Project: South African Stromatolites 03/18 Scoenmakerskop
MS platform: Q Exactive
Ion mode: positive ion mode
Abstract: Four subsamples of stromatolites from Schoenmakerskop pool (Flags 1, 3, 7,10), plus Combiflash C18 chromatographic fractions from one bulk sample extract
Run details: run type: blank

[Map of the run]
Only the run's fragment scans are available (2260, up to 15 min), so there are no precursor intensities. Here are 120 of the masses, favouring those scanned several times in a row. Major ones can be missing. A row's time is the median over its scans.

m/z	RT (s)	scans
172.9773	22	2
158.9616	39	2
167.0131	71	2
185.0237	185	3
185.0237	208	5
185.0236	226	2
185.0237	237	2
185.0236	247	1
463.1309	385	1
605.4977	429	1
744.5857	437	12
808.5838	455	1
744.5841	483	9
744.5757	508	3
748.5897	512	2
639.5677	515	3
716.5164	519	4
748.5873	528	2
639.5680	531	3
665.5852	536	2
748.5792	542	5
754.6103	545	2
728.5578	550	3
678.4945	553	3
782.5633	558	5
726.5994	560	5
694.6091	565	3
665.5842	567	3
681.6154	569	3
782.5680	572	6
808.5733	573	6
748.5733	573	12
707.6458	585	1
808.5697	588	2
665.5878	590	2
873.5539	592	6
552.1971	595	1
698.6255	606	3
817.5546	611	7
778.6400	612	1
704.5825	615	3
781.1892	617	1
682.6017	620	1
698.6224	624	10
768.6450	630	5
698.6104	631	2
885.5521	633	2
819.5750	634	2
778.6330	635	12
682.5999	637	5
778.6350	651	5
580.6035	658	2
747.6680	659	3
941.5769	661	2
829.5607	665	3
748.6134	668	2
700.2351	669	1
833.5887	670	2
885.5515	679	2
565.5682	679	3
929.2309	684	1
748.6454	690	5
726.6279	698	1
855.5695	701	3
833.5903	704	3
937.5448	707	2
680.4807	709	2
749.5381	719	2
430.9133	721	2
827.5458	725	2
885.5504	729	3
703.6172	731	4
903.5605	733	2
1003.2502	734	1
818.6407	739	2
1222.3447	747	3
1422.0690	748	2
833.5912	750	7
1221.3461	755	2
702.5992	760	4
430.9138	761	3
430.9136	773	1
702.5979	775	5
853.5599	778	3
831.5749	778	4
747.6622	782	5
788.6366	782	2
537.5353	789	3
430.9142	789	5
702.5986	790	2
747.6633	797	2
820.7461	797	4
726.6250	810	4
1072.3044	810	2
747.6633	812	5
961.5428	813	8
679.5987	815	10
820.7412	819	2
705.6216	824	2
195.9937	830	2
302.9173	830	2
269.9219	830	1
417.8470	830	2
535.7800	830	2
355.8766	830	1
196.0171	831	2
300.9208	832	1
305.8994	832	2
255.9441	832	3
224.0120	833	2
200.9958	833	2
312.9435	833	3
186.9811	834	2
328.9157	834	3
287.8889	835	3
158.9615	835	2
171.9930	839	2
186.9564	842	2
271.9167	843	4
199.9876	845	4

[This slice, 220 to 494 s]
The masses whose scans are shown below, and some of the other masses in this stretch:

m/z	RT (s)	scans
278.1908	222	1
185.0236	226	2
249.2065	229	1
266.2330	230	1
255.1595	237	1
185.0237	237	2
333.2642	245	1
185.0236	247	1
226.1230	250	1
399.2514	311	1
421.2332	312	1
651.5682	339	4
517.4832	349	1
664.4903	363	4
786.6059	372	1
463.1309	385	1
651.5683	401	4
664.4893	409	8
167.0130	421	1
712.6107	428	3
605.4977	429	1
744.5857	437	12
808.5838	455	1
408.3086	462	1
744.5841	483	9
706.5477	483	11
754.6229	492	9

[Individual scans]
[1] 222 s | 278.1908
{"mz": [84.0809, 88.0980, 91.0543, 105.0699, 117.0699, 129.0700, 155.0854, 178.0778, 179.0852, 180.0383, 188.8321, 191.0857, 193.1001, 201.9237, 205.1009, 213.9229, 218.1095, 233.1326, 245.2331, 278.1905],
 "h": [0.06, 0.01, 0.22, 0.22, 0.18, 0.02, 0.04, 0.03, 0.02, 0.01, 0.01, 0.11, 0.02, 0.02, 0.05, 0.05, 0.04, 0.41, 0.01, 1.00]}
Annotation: [M+H]+ of Amitriptyline (C20H23N); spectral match. CN(C)CCC=C1c2ccccc2CCc2ccccc21. Compound class: Benzenoids > Dibenzocycloheptenes.
Fragment ions: 278.1905 C20H24N+ (precursor); 233.1326 C18H17+ (C2H7N lost); 205.1009 C16H13+ (C4H11N lost); 193.1001 C15H13+ (C5H11N lost); 191.0857 C15H11+ (C5H13N lost); 179.0852 C14H11+ (C6H13N lost); 155.0854 C12H11+ (C8H13N lost); 129.0700 C10H9+ (C10H15N lost); 117.0699 C9H9+ (C11H15N lost); 105.0699 C8H9+ (C12H15N lost); 91.0543 C7H7+ benzyl/tropylium; 84.0809 C5H10N+ (C15H14 lost)

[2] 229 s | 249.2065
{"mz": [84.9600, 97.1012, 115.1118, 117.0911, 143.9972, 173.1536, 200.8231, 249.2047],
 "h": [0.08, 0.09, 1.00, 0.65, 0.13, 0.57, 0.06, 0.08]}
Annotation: C13H29O4+; most likely C13H28O4 as [M+H]+. No structure assigned. (p = 0.99). Likely class: Organooxygen compounds.
Fragment ions: 249.2047 C13H29O4+ (precursor); 173.1536 C10H21O2+ (C3H8O2 lost); 117.0911 C6H13O2+ (C7H16O2 lost); 115.1118 C7H15O+ (C6H14O3 lost); 97.1012 C7H13+

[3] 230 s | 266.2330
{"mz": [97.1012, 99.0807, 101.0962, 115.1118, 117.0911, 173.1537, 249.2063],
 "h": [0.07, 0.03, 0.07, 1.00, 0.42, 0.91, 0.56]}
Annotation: Elutes with scan 2, and the two masses fit one molecule, C13H28O4, as [M+H]+ there and [M+NH4]+ here. [M+NH4]+ of C13H28O4; best candidate, uncertain: Tri(propylene glycol) butyl ether, CCCCOCC(C)OCC(C)OCC(C)O. (p = 0.58). Likely class: Organooxygen compounds.
Ranked candidates for C13H28O4 [M+NH4]+: 0.58 Tri(propylene glycol) butyl ether, CCCCOCC(C)OCC(C)OCC(C)O; 0.08 3-[3-(3-butoxypropoxy)propoxy]propan-1-ol, CCCCOCCCOCCCOCCCO; 0.34 not listed
Fragment ions: 249.2063 C13H29O4+ (NH3 lost); 173.1537 C10H21O2+; 117.0911 C6H13O2+; 115.1118 C7H15O+; 101.0962 C6H13O+; 97.1012 C7H13+

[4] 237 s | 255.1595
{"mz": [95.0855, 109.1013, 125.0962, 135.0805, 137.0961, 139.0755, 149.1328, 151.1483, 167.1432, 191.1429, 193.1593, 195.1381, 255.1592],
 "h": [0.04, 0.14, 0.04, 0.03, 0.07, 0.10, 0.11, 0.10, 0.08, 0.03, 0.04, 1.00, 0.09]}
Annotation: Composition C14H23O4+; not identified further. (p = 0.99).
Fragment ions: 255.1592 C14H23O4+ (precursor); 195.1381 C12H19O2+ (C2H4O2 lost); 167.1432 C11H19O+ (C3H4O3 lost); 151.1483 C11H19+ (C3H4O4 lost); 149.1328 C11H17+ (C3H6O4 lost); 139.0755 C8H11O2+ (C6H12O2 lost); 137.0961 C9H13O+ (C5H10O3 lost); 125.0962 C8H13O+ (C6H10O3 lost); 109.1013 C8H13+ (C6H10O4 lost); 95.0855 C7H11+ (C7H12O4 lost)

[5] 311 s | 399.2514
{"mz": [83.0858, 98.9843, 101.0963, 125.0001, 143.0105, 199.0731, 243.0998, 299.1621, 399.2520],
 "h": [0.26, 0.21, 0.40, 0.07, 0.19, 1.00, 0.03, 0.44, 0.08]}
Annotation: Putatively Tri(butoxyethyl)phosphate (C18H39O7P, [M+H]+): CCCCOCCOP(=O)(OCCOCCCC)OCCOCCCC. Compound class: Organic acids and derivatives / Organic phosphoric acids and derivatives.
Fragment ions: 399.2520 C18H40O7P+ (precursor); 299.1621 C12H28O6P+ (C6H12O lost); 243.0998 C8H20O6P+ (C10H20O lost); 199.0731 C6H16O5P+; 143.0105 C2H8O5P+; 125.0001 C2H6O4P+; 101.0963 C6H13O+; 98.9843 H4O4P+; 83.0858 C6H11+

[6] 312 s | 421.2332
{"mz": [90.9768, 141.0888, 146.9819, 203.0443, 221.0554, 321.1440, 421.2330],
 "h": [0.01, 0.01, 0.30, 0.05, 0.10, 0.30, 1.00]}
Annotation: Appears at about the same time as scan 5, and the two masses fit one molecule, C18H39O7P, as [M+H]+ there and [M+Na]+ here. So this ion is probably C18H39NaO7P+.
Ranked candidates for C18H39O7P [M+Na]+: 0.14 Tri(butoxyethyl)phosphate, CCCCOCCOP(=O)(OCCOCCCC)OCCOCCCC; 0.86 not listed
Fragment ions: 421.2330 C18H39NaO7P+ (precursor); 321.1440 C12H27NaO6P+ (C6H12O lost); 221.0554 C6H15NaO5P+; 203.0443 C6H13NaO4P+; 146.9819 C2H5NaO4P+

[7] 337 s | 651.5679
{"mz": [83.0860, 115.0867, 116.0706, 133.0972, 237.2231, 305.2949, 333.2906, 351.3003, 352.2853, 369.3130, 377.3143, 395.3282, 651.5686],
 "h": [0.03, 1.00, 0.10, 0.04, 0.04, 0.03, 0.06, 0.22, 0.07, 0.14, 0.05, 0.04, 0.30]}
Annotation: C39H75N2O5+; most likely C39H74N2O5 as [M+H]+. No structure assigned. (p = 0.97). Likely class: Carboxylic acids and derivatives.
Ranked candidates for C39H74N2O5 [M+H]+: 0.09 CCCCCCCCC=CCCCCCCCC(=O)OC(CCCCCCCCCCCCC)CC(=O)NC(CCCN)C(=O)O (in silico); 0.07 CCCCCCCCC=CCCCCCCCC(=O)OC(CCCCCCCC)CCCCCCC(=O)NC(CCCN)C(=O)O; 0.84 not listed
Fragment ions: 651.5686 C39H75N2O5+ (precursor); 369.3130 C21H41N2O3+; 352.2853 C21H38NO3+; 351.3003 C21H39N2O2+; 333.2906 C21H37N2O+; 133.0972 C5H13N2O2+; 116.0706 C5H10NO2+; 115.0867 C5H11N2O+

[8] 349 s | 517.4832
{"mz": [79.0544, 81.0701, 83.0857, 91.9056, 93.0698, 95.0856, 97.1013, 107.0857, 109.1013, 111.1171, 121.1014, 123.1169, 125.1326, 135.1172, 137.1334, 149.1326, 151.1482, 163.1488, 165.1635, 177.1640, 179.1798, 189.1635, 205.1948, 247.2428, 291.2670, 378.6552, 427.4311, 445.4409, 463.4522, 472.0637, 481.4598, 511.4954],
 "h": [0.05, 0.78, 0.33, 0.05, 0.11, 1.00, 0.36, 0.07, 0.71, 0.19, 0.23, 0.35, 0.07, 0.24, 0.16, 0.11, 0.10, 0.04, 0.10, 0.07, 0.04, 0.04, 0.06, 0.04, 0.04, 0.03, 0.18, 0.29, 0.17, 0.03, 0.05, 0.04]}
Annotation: C31H65O5+; most likely C31H64O5 as [M+H]+. No structure assigned. (p = 0.97). Likely class: Fatty Acyls.
Fragment ions: 481.4598 C31H61O3+ (2 H2O lost); 463.4522 C31H59O2+ (3 H2O lost); 445.4409 C31H57O+; 427.4311 C31H55+; 205.1948 C15H25+; 177.1640 C13H21+; 165.1635 C12H21+; 163.1488 C12H19+; 151.1482 C11H19+; 149.1326 C11H17+; 137.1334 C10H17+; 135.1172 C10H15+; 125.1326 C9H17+; 123.1169 C9H15+; 121.1014 C9H13+; 111.1171 C8H15+; 109.1013 C8H13+; 107.0857 C8H11+; 97.1013 C7H13+; 95.0856 C7H11+; 93.0698 C7H9+; 83.0857 C6H11+; 81.0701 C6H9+; 79.0544 C6H7+

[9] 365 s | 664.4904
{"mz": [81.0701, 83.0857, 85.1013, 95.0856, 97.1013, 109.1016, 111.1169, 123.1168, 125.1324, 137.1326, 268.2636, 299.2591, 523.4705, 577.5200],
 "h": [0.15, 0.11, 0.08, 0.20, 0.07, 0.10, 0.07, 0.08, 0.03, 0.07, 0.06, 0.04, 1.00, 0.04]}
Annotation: Lipid: PE 30:0 (C35H70NO8P, [M+H]+). Only the total of carbons and double bonds is known.
Fragment ions: 523.4705 C33H63O4+ (C2H8NO4P lost); 299.2591 C18H35O3+; 268.2636 C17H34NO+; 137.1326 C10H17+; 123.1168 C9H15+; 111.1169 C8H15+; 109.1016 C8H13+; 97.1013 C7H13+; 95.0856 C7H11+; 85.1013 C6H13+; 83.0857 C6H11+; 81.0701 C6H9+

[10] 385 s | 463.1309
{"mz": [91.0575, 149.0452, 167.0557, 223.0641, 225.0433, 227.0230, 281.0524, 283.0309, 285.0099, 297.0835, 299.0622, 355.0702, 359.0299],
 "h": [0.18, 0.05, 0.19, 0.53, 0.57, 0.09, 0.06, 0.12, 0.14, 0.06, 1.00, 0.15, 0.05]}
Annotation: Likely siloxane background ion. (p = 0.92)

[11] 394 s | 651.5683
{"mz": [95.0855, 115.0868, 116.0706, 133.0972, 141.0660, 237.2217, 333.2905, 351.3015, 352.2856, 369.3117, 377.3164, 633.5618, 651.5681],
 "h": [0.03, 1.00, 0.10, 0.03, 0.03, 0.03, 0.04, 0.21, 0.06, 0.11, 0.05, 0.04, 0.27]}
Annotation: C39H75N2O5+; most likely C39H74N2O5 as [M+H]+. No structure assigned. (p = 0.98). Likely class: Carboxylic acids and derivatives.
Ranked candidates for C39H74N2O5 [M+H]+: 0.09 CCCCCCCCC=CCCCCCCCC(=O)OC(CCCCCCCCCCCCC)CC(=O)NC(CCCN)C(=O)O (in silico); 0.07 CCCCCCCCC=CCCCCCCCC(=O)OC(CCCCCCCC)CCCCCCC(=O)NC(CCCN)C(=O)O; 0.84 not listed
Fragment ions: 651.5681 C39H75N2O5+ (precursor); 377.3164 C23H41N2O2+; 369.3117 C21H41N2O3+; 352.2856 C21H38NO3+; 351.3015 C21H39N2O2+; 333.2905 C21H37N2O+; 116.0706 C5H10NO2+; 115.0868 C5H11N2O+

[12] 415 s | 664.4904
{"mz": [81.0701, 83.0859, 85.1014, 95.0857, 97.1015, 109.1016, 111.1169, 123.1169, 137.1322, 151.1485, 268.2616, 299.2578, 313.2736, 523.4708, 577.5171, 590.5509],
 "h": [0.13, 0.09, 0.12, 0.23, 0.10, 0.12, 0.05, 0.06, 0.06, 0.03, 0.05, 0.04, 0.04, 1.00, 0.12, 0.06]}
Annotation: Lipid: PE 30:0 (C35H70NO8P, [M+H]+). Only the total of carbons and double bonds is known.
Fragment ions: 523.4708 C33H63O4+ (C2H8NO4P lost); 299.2578 C18H35O3+; 268.2616 C17H34NO+; 137.1322 C10H17+; 123.1169 C9H15+; 111.1169 C8H15+; 109.1016 C8H13+; 97.1015 C7H13+; 95.0857 C7H11+; 85.1014 C6H13+; 83.0859 C6H11+; 81.0701 C6H9+

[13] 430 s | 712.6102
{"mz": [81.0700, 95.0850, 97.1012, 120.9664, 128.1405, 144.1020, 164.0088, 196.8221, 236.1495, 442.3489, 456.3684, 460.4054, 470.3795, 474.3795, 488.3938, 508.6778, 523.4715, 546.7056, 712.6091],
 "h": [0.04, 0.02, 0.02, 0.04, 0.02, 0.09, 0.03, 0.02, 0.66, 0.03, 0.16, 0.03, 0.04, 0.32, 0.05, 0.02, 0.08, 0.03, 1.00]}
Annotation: Fragments are those of a DGTS or DGTA betaine lipid. Mass fits DGTS 32:0, C42H81NO7, as [M+H]+.
Fragment ions: 712.6091 C42H82NO7+ (precursor); 523.4715 C33H63O4+ (C9H19NO3 lost); 488.3938 C27H54NO6+; 474.3795 C26H52NO6+; 456.3684 C26H50NO5+; 236.1495 C10H22NO5+; 144.1020 C7H14NO2+; 81.0700 C6H9+

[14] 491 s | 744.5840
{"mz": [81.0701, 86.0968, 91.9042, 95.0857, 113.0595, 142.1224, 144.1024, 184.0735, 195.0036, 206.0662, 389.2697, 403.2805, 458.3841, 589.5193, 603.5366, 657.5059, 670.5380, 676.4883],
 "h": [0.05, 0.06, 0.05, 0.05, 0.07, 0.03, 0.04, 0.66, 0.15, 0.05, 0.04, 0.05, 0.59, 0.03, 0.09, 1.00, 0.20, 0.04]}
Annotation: Small ions: 95.0857 C7H11+, 86.0968 C5H12N+, 81.0701 C6H9+.

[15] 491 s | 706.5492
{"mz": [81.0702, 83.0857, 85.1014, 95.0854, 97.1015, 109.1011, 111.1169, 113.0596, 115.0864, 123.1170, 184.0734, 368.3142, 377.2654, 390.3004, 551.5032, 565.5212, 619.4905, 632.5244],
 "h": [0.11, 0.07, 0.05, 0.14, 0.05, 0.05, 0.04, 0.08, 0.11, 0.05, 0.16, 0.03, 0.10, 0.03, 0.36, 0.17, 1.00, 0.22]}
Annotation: Tentative composition C38H76NO10+. This scan alone may not settle the call.

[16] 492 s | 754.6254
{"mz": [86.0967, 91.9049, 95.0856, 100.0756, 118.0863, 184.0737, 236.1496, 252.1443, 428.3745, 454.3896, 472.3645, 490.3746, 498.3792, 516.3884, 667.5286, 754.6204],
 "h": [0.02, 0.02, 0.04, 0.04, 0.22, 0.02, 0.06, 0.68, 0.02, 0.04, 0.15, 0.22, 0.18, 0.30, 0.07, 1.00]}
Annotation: Small ions: 118.0863 C5H12NO2+, 95.0856 C7H11+. Formula candidates: C44H84NO8+ 0.14.

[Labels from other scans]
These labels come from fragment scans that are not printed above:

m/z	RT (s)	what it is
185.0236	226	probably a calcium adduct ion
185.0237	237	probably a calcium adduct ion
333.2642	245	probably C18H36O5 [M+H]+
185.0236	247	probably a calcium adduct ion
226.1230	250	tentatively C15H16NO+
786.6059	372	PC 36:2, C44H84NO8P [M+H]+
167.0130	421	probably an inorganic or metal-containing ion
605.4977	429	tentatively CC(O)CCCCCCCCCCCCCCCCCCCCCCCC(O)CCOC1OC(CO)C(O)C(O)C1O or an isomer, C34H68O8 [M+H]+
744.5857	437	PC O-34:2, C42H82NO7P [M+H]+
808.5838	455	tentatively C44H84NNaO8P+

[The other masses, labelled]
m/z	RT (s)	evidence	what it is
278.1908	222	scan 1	putatively Amitriptyline, C20H23N [M+H]+
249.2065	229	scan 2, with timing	probably [M+H]+ of the molecule that gives 266.2330 (tentatively Tri(propylene glycol) butyl ether), usually a lab contaminant
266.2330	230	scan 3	tentatively Tri(propylene glycol) butyl ether, C13H28O4 [M+NH4]+, usually a lab contaminant
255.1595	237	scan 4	C14H23O4+
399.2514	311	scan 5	putatively Tri(butoxyethyl)phosphate, C18H39O7P [M+H]+, usually a lab contaminant
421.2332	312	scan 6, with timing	probably [M+Na]+ of the molecule that gives 399.2514 (putatively Tri(butoxyethyl)phosphate), usually a lab contaminant
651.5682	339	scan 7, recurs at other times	probably C39H74N2O5 [M+H]+ (perhaps background, or a peak's tail)
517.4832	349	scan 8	probably C31H64O5 [M+H]+
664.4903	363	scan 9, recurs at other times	PE 30:0, C35H70NO8P [M+H]+ (perhaps background, or a peak's tail)
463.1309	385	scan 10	probably a siloxane background ion
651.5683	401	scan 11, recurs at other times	probably C39H74N2O5 [M+H]+ (perhaps background, or a peak's tail)
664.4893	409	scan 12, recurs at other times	PE 30:0, C35H70NO8P [M+H]+ (perhaps background, or a peak's tail)
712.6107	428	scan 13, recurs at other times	DGTS 32:0, C42H81NO7 [M+H]+ (perhaps background, or a peak's tail)
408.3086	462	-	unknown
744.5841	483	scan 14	unknown
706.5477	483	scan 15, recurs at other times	tentatively C38H76NO10+ (perhaps background, or a peak's tail)
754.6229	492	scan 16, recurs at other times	unknown (perhaps background, or a peak's tail)

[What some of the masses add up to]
- At 230 s, 2 masses probably come from one molecule, tentatively Tri(propylene glycol) butyl ether (C13H28O4), usually a lab contaminant: 266.2330 [M+NH4]+ and 249.2065 [M+H]+.
- At 311 s, 2 masses probably come from one molecule, putatively Tri(butoxyethyl)phosphate (C18H39O7P), usually a lab contaminant: 399.2514 [M+H]+ and 421.2332 [M+Na]+.